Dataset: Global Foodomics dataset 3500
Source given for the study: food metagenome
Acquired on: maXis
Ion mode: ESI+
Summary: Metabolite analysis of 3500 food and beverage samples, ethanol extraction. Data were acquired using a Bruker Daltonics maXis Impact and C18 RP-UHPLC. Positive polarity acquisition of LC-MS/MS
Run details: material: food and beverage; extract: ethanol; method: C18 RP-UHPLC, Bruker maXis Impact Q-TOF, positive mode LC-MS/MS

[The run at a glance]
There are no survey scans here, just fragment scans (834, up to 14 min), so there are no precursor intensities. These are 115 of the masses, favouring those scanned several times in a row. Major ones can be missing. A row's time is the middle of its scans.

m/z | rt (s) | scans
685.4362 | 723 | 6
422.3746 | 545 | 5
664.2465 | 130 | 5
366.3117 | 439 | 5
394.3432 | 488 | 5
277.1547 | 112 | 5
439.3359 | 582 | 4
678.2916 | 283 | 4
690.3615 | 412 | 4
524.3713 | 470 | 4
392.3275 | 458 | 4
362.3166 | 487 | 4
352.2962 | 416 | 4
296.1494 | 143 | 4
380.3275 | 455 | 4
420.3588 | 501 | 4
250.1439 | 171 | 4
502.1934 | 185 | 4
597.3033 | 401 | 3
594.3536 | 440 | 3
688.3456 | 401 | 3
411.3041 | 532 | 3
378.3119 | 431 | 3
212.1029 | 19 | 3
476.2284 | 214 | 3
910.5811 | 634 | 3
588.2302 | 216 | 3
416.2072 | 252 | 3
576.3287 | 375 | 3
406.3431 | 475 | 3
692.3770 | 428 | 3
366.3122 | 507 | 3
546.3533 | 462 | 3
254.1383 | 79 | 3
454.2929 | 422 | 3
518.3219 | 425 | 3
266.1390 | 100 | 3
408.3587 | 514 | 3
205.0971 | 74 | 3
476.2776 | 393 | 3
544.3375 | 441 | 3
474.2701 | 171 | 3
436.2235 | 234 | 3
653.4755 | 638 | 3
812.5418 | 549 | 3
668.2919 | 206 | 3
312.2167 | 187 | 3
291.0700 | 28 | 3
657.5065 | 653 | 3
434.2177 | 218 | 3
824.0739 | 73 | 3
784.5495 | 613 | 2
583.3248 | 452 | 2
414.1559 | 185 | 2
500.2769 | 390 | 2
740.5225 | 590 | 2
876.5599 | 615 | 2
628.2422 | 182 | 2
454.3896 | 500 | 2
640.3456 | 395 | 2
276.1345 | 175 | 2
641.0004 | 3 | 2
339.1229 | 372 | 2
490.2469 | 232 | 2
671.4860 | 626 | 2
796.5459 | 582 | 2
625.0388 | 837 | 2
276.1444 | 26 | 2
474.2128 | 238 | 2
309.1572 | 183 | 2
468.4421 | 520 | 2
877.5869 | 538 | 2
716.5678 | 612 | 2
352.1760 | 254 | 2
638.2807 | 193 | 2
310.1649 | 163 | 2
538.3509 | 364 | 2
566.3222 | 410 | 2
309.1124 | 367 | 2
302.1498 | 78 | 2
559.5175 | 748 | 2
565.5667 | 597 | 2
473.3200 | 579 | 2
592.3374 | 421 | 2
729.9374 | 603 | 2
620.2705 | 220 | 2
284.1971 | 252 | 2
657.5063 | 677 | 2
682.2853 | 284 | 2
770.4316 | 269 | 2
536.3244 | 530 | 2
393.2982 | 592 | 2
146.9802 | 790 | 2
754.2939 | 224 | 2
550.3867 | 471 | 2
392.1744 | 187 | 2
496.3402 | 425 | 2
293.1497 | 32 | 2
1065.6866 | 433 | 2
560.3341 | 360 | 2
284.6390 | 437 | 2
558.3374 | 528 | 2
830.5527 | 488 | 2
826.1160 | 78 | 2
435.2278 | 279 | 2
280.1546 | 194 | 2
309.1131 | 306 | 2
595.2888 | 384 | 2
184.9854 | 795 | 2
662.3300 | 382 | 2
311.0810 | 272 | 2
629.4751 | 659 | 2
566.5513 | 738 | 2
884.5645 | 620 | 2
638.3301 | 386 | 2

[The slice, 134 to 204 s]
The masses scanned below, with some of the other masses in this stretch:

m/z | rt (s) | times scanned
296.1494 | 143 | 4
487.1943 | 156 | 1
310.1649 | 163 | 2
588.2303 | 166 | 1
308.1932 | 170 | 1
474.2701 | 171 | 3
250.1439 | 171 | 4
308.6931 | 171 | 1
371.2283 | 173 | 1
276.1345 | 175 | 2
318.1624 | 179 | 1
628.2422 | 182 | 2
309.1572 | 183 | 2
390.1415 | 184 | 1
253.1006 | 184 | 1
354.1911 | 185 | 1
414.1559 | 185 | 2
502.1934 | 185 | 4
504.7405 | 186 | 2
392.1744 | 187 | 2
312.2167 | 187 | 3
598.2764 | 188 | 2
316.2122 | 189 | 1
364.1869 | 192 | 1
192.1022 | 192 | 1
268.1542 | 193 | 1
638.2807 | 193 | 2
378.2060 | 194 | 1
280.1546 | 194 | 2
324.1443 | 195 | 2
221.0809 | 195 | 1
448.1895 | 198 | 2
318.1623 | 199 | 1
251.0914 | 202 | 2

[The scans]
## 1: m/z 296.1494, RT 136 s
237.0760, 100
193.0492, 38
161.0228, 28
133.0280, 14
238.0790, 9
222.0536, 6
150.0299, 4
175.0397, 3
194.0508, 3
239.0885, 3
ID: Tentatively COc1cc(C=CC(=O)OCC[N+](C)(C)C)cc(O)c1O (C15H22NO5, [M]+). Estimated probability 0.68. Class: Cinnamic acids and derivatives.
Peak formulas, by exact mass:
237.0760 = C12H13O5+ (C3H9N lost)
193.0492 = C10H9O4+
161.0228 = C9H5O3+
133.0280 = C8H5O2+
Candidates for C15H22NO5 [M]+, with the chance of each:
COc1cc(C=CC(=O)OCC[N+](C)(C)C)cc(O)c1O: 0.68
none of these: 0.32

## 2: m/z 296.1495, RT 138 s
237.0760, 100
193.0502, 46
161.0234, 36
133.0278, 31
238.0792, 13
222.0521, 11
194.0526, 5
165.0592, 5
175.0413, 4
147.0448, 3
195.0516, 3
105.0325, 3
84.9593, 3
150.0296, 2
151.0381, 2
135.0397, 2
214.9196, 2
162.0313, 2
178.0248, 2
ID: Tentatively COc1cc(C=CC(=O)OCC[N+](C)(C)C)cc(O)c1O (C15H22NO5, [M]+). Estimated probability 0.68. Class: Cinnamic acids and derivatives.
Peak formulas, by exact mass:
237.0760 = C12H13O5+ (C3H9N lost)
222.0521 = C11H10O5+•
193.0502 = C10H9O4+
161.0234 = C9H5O3+
133.0278 = C8H5O2+
Candidates for C15H22NO5 [M]+, with the chance of each:
COc1cc(C=CC(=O)OCC[N+](C)(C)C)cc(O)c1O: 0.68
none of these: 0.32

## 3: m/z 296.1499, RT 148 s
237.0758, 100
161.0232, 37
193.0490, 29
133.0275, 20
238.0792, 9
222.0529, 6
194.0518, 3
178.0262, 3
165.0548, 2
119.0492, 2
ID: Tentatively COc1cc(C=CC(=O)OCC[N+](C)(C)C)cc(O)c1O (C15H22NO5, [M]+). Estimated probability 0.68. Class: Cinnamic acids and derivatives.
Peak formulas, by exact mass:
237.0758 = C12H13O5+ (C3H9N lost)
193.0490 = C10H9O4+
161.0232 = C9H5O3+
133.0275 = C8H5O2+
Candidates for C15H22NO5 [M]+, with the chance of each:
COc1cc(C=CC(=O)OCC[N+](C)(C)C)cc(O)c1O: 0.68
none of these: 0.32

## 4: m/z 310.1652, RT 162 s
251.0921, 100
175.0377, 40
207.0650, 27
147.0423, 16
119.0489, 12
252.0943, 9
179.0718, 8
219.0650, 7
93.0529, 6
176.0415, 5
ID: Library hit: Sinapine; C16H24NO5; [M]+; COc1cc(C=CC(=O)OCC[N+](C)(C)C)cc(OC)c1O. Belongs to Cinnamic acids and derivatives.
Peak formulas, by exact mass:
251.0921 = C13H15O5+ (C3H9N lost)
207.0650 = C11H11O4+
119.0489 = C8H7O+

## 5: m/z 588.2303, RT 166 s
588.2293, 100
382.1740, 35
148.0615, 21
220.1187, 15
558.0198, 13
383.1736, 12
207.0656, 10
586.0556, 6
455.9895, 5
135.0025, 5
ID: Tentative composition C27H34N5O10+. Estimated probability 0.54.
Peak formulas, by exact mass:
588.2293 = precursor
383.1736 = C22H25NO5+•
382.1740 = C18H26N2O7+•
148.0615 = C6H6N5+
Candidates for C27H33N5O10 [M+H]+, with the chance of each:
COc1cc(C=CC(=O)OCC2OC(OCC(C)=CCNc3ncnc4nc[nH]c34)C(O)C(O)C2O)cc(OC)c1O (in silico): 0.10
none of these: 0.90

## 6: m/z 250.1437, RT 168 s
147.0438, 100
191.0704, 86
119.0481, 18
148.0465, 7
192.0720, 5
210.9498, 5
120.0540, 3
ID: Tentatively 4-Coumaroylcholine, C[N+](C)(C)CCOC(=O)C=Cc1ccc(O)cc1 (C14H20NO3, [M]+). Estimated probability 0.61. Class: Cinnamic acids and derivatives.
Peak formulas, by exact mass:
191.0704 = C11H11O3+ (C3H9N lost)
147.0438 = C9H7O2+
119.0481 = C8H7O+
Candidates for C14H20NO3 [M]+, with the chance of each:
4-Coumaroylcholine, C[N+](C)(C)CCOC(=O)C=Cc1ccc(O)cc1: 0.61
none of these: 0.39

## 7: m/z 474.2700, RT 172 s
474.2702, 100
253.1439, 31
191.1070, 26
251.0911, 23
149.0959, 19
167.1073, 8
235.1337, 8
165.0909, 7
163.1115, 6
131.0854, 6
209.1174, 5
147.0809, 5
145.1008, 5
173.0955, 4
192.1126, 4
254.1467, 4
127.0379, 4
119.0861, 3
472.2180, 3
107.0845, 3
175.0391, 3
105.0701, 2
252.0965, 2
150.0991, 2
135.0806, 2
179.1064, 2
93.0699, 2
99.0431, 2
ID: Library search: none. No formula scored well. Low-mass fragments fit 163.1115 C11H15O+, 149.0959 C10H13O+, 145.1008 C11H13+, 135.0806 C9H11O+, 131.0854 C10H11+, 119.0861 C9H11+, 105.0701 C8H9+, 93.0699 C7H9+.

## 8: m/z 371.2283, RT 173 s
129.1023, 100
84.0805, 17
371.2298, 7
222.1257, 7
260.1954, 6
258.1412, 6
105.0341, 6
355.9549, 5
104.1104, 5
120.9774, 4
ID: Composition C17H31N4O5+; not identified further. Estimated probability 1.00.
Peak formulas, by exact mass:
371.2298 = precursor
129.1023 = C6H13N2O+
105.0341 = C7H5O+
84.0805 = C5H10N+
Candidates, with the chance of each:
Glu-Lys-Leu, CC(C)CC(NC(=O)C(CCCCN)NC(=O)C(N)CCC(=O)O)C(=O)O as [M+H-H2O]+: 0.06
CC(C)CC(NC(=O)C(CCCCN)NC(=O)C1CCC(=O)N1)C(=O)O as [M+H]+ (in silico): 0.04
Glu-Lys-Ile, CCC(C)C(NC(=O)C(CCCCN)NC(=O)C(N)CCC(=O)O)C(=O)O as [M+H-H2O]+: 0.04
none of these: 0.86

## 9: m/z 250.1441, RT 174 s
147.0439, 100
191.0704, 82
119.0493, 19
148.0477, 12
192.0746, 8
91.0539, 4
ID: Tentatively 4-Coumaroylcholine, C[N+](C)(C)CCOC(=O)C=Cc1ccc(O)cc1 (C14H20NO3, [M]+). Estimated probability 0.61. Class: Cinnamic acids and derivatives.
Peak formulas, by exact mass:
191.0704 = C11H11O3+ (C3H9N lost)
147.0439 = C9H7O2+
119.0493 = C8H7O+
Candidates for C14H20NO3 [M]+, with the chance of each:
4-Coumaroylcholine, C[N+](C)(C)CCOC(=O)C=Cc1ccc(O)cc1: 0.61
none of these: 0.39

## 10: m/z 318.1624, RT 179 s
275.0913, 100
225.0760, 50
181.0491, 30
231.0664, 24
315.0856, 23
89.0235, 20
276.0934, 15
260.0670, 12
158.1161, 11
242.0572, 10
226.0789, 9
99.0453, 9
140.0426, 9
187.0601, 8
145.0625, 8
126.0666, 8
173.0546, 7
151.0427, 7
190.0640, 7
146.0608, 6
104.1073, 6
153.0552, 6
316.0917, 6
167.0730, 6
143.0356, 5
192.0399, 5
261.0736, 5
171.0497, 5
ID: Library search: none. No formula scored well. Low-mass fragments fit 126.0666 C5H8N3O+, 104.1073 C5H14NO+, 89.0235 C3H5O3+.

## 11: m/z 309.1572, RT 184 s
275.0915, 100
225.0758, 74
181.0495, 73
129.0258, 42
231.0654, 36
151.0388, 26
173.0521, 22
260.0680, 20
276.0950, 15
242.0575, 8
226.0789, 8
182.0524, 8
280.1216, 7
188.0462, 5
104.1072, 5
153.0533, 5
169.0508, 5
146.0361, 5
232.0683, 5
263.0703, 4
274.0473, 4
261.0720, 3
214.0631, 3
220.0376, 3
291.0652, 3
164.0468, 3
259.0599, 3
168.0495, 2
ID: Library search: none. No formula scored well. Low-mass fragments fit 104.1072 C5H14NO+.

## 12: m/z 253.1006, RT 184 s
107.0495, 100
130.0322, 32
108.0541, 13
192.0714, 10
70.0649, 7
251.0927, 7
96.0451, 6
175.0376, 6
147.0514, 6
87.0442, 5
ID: C12H17N2O2S+; most likely C12H16N2O2S as [M+H]+. No structure assigned. Estimated probability 0.70.
Peak formulas, by exact mass:
130.0322 = C5H8NOS+
107.0495 = C7H7O+
96.0451 = C5H6NO+
87.0442 = C4H7O2+
70.0649 = C4H8N+

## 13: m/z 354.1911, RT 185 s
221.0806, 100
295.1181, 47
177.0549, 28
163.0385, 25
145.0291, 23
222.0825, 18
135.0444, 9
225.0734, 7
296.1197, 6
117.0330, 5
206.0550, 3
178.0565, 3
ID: Tentative composition C18H28NO6+. Estimated probability 0.70.
Peak formulas, by exact mass:
295.1181 = C15H19O6+ (C3H9N lost)
221.0806 = C12H13O4+
177.0549 = C10H9O3+
163.0385 = C9H7O3+
145.0291 = C9H5O2+
135.0444 = C8H7O2+
117.0330 = C8H5O+

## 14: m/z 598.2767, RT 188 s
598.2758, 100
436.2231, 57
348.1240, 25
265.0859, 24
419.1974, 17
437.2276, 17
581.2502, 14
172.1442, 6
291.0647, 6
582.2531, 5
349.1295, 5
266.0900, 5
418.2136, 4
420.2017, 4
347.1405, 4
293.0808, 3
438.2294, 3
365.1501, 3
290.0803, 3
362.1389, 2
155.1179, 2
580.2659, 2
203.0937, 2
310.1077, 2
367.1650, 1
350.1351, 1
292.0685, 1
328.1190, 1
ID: C31H40N3O9+; most likely C31H39N3O9 as [M+H]+. No structure assigned. Estimated probability 0.97. Class: Organooxygen compounds.
Peak formulas, by exact mass:
598.2758 = precursor
581.2502 = C31H37N2O9+ (NH3 lost)
436.2231 = C25H30N3O4+
419.1974 = C25H27N2O4+
365.1501 = C21H21N2O4+
348.1240 = C21H18NO4+
293.0808 = C18H13O4+
291.0647 = C18H11O4+
290.0803 = C18H12NO3+
265.0859 = C17H13O3+
172.1442 = C8H18N3O+
Candidates for C31H39N3O9 [M+H]+, with the chance of each:
O=C1C=Cc2ccc(OC3OC(CO)C(O)C(O)C3O)c(c2)Oc2ccc(cc2)C=CC(=O)NCCCNCCCCN1: 0.46
O=C1C=Cc2ccc(cc2)Oc2cc(ccc2OC2OC(CO)C(O)C(O)C2O)C=CC(=O)NCCCNCCCCN1 (in silico): 0.06
none of these: 0.48

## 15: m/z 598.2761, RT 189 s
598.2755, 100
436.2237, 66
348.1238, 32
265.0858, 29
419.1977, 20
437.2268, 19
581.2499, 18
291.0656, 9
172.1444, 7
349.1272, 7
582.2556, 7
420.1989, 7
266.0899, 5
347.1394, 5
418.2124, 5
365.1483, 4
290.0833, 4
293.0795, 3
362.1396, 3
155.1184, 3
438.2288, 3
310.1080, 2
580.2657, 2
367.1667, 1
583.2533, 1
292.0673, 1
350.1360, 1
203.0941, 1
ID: C31H40N3O9+; most likely C31H39N3O9 as [M+H]+. No structure assigned. Estimated probability 0.96. Class: Organooxygen compounds.
Peak formulas, by exact mass:
598.2755 = precursor
581.2499 = C31H37N2O9+ (NH3 lost)
436.2237 = C25H30N3O4+
419.1977 = C25H27N2O4+
418.2124 = C25H28N3O3+
365.1483 = C21H21N2O4+
362.1396 = C22H20NO4+
348.1238 = C21H18NO4+
347.1394 = C21H19N2O3+
291.0656 = C18H11O4+
265.0858 = C17H13O3+
172.1444 = C8H18N3O+
155.1184 = C8H15N2O+
Candidates for C31H39N3O9 [M+H]+, with the chance of each:
O=C1C=Cc2ccc(OC3OC(CO)C(O)C(O)C3O)c(c2)Oc2ccc(cc2)C=CC(=O)NCCCNCCCCN1: 0.46
O=C1C=Cc2ccc(cc2)Oc2cc(ccc2OC2OC(CO)C(O)C(O)C2O)C=CC(=O)NCCCNCCCCN1 (in silico): 0.06
none of these: 0.48

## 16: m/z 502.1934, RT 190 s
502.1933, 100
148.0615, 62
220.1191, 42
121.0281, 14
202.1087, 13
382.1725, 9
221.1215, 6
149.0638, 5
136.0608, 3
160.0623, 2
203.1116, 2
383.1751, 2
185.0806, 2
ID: Tentative composition C23H28N5O8+. Estimated probability 0.51.
Peak formulas, by exact mass:
502.1933 = precursor
382.1725 = C16H24N5O6+
220.1191 = C10H14N5O+
202.1087 = C10H12N5+
148.0615 = C6H6N5+
121.0281 = C7H5O2+

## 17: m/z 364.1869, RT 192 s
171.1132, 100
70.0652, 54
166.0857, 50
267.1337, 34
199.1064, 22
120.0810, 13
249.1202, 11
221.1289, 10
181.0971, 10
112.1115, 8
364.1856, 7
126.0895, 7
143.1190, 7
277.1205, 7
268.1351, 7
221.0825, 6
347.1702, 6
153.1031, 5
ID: Tentatively Pro-Thr-Phe, CC(O)C(NC(=O)C1CCCN1)C(=O)NC(Cc1ccccc1)C(=O)O or a related isomer (C18H25N3O5, [M+H]+). Estimated probability 0.51.
Peak formulas, by exact mass:
364.1856 = precursor
267.1337 = C13H19N2O4+ (C5H7NO lost)
221.1289 = C12H17N2O2+
181.0971 = C9H13N2O2+
171.1132 = C8H15N2O2+
166.0857 = C9H12NO2+
153.1031 = C8H13N2O+
120.0810 = C8H10N+
112.1115 = C7H14N+
70.0652 = C4H8N+
Candidates for C18H25N3O5 [M+H]+, with the chance of each:
Pro-Thr-Phe, CC(O)C(NC(=O)C1CCCN1)C(=O)NC(Cc1ccccc1)C(=O)O: 0.36
none of these: 0.64

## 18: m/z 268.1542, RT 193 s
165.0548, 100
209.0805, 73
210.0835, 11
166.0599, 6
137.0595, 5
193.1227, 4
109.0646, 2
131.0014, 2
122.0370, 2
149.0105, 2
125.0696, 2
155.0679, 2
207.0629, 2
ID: Tentative composition C14H22NO4+. Estimated probability 0.77.
Peak formulas, by exact mass:
209.0805 = C11H13O4+ (C3H9N lost)
193.1227 = C12H17O2+ (C2H5NO2 lost)
165.0548 = C9H9O3+
137.0595 = C8H9O2+

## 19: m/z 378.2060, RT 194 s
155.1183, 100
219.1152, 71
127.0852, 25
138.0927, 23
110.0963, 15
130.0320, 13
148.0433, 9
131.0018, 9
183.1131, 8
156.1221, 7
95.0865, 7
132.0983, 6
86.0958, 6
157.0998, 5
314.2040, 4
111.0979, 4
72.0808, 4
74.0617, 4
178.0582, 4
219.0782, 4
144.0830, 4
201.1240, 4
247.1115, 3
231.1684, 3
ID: Tentative composition C16H32N3O5S+. Estimated probability 0.77.
Peak formulas, by exact mass:
219.1152 = C9H19N2O2S+
183.1131 = C9H15N2O2+
155.1183 = C8H15N2O+
148.0433 = C5H10NO2S+
130.0320 = C5H8NOS+
110.0963 = C7H12N+
95.0865 = C7H11+
86.0958 = C5H12N+
72.0808 = C4H10N+
Candidates for C16H31N3O5S [M+H]+, with the chance of each:
CCC(C)C(NC(=O)C(NC(=O)C(N)CCS(C)=O)C(C)C)C(=O)O (in silico): 0.07
CC(C)CC(NC(=O)C(NC(=O)C(N)CCS(C)=O)C(C)C)C(=O)O (in silico): 0.05
CCC(C)C(NC(=O)C(CCS(C)=O)NC(=O)C(N)C(C)C)C(=O)O (in silico): 0.03
none of these: 0.85

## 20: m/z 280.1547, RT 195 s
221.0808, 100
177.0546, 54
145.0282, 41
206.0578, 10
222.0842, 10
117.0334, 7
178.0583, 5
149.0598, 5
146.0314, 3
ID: [M]+ of C15H22NO4, probably Feruloylcholine, COc1cc(C=CC(=O)OCC[N+](C)(C)C)ccc1O. Estimated probability 0.77. Class: Cinnamic acids and derivatives.
Peak formulas, by exact mass:
221.0808 = C12H13O4+ (C3H9N lost)
206.0578 = C11H10O4+•
177.0546 = C10H9O3+ feruloyl acylium
149.0598 = C9H9O2+
145.0282 = C9H5O2+
117.0334 = C8H5O+
Candidates for C15H22NO4 [M]+, with the chance of each:
Feruloylcholine, COc1cc(C=CC(=O)OCC[N+](C)(C)C)ccc1O: 0.77
COc1ccc(C=CC(=O)OCC[N+](C)(C)C)cc1O: 0.05
none of these: 0.18

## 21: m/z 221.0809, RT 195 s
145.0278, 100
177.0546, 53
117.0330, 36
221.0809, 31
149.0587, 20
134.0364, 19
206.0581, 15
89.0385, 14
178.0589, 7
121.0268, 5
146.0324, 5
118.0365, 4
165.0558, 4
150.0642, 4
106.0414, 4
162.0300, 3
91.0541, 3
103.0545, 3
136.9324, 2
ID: Composition C12H13O4+; not identified further. Estimated probability 1.00. Class: Cinnamic acids and derivatives.
Peak formulas, by exact mass:
221.0809 = precursor
206.0581 = C11H10O4+•
177.0546 = C10H9O3+ (C2H4O lost)
149.0587 = C9H9O2+ (C3H4O2 lost)
145.0278 = C9H5O2+ (C3H8O2 lost)
134.0364 = C8H6O2+•
117.0330 = C8H5O+
89.0385 = C7H5+

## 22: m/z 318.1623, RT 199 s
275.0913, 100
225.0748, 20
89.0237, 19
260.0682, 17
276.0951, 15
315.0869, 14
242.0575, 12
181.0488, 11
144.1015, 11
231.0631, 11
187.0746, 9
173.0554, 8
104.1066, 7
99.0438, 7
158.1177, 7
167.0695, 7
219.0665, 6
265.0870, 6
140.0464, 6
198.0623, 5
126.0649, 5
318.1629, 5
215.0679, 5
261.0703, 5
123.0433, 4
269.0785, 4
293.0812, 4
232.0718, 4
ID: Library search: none. No formula scored well. Low-mass fragments fit 158.1177 C8H16NO2+, 104.1066 C5H14NO+, 99.0438 C5H7O2+, 89.0237 C3H5O3+.

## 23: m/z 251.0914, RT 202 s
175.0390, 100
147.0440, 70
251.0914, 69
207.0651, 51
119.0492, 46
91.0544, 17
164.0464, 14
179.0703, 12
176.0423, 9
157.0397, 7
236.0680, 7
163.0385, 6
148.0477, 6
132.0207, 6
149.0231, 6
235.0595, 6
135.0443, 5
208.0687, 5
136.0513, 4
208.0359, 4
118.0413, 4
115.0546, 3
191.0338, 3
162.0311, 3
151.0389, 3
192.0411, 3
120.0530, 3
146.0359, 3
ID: Level 3: related to the [M+H]+ ion of Sinapic acid, COc1cc(C=CC(=O)O)cc(OC)c1O, with +C2H2 (+26.0157 Da). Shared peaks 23, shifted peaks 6. Likely C13H14O5, observed as [M+H]+. Most simply C2H2 more (two carbons and a double bond), position undetermined. Treat the relationship as a lead only.
Peak formulas, by exact mass:
251.0914 = precursor
207.0651 = C11H11O4+ (C2H4O lost)
179.0703 = C10H11O3+ (C3H4O2 lost)
175.0390 = C10H7O3+ (C3H8O2 lost)
164.0464 = C9H8O3+•
151.0389 = C8H7O3+
149.0231 = C8H5O3+
147.0440 = C9H7O2+
135.0443 = C8H7O2+
119.0492 = C8H7O+
115.0546 = C9H7+

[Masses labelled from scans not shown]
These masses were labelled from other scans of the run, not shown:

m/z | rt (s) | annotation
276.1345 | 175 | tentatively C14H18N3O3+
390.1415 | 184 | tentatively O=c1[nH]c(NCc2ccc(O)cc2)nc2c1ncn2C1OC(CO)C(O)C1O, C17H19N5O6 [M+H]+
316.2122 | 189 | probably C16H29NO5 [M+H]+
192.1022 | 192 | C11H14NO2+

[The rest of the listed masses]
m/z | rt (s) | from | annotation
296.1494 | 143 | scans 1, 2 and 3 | tentatively COc1cc(C=CC(=O)OCC[N+](C)(C)C)cc(O)c1O, C15H22NO5 [M]+
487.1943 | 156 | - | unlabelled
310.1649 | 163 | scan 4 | putatively Sinapine, C16H24NO5 [M]+
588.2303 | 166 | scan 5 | tentatively C27H34N5O10+
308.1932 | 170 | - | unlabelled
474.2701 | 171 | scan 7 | unlabelled
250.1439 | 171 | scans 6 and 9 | tentatively 4-Coumaroylcholine, C14H20NO3 [M]+
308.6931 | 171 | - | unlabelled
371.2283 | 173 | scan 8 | C17H31N4O5+
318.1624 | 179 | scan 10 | unlabelled
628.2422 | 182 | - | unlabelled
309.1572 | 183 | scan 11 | unlabelled
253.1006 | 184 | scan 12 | probably C12H16N2O2S [M+H]+
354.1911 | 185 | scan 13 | tentatively C18H28NO6+
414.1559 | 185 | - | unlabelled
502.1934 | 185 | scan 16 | tentatively C23H28N5O8+
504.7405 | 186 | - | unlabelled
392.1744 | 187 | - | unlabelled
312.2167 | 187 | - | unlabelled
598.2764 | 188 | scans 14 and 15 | probably C31H39N3O9 [M+H]+
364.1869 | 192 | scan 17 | tentatively Pro-Thr-Phe or an isomer, C18H25N3O5 [M+H]+
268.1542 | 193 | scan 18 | tentatively C14H22NO4+
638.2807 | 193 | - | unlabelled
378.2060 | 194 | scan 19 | tentatively C16H32N3O5S+
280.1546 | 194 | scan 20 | likely Feruloylcholine, C15H22NO4 [M]+
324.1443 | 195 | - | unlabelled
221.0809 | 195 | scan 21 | C12H13O4+
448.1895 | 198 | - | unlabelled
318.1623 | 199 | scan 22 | unlabelled
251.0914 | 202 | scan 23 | probably C13H14O5 [M+H]+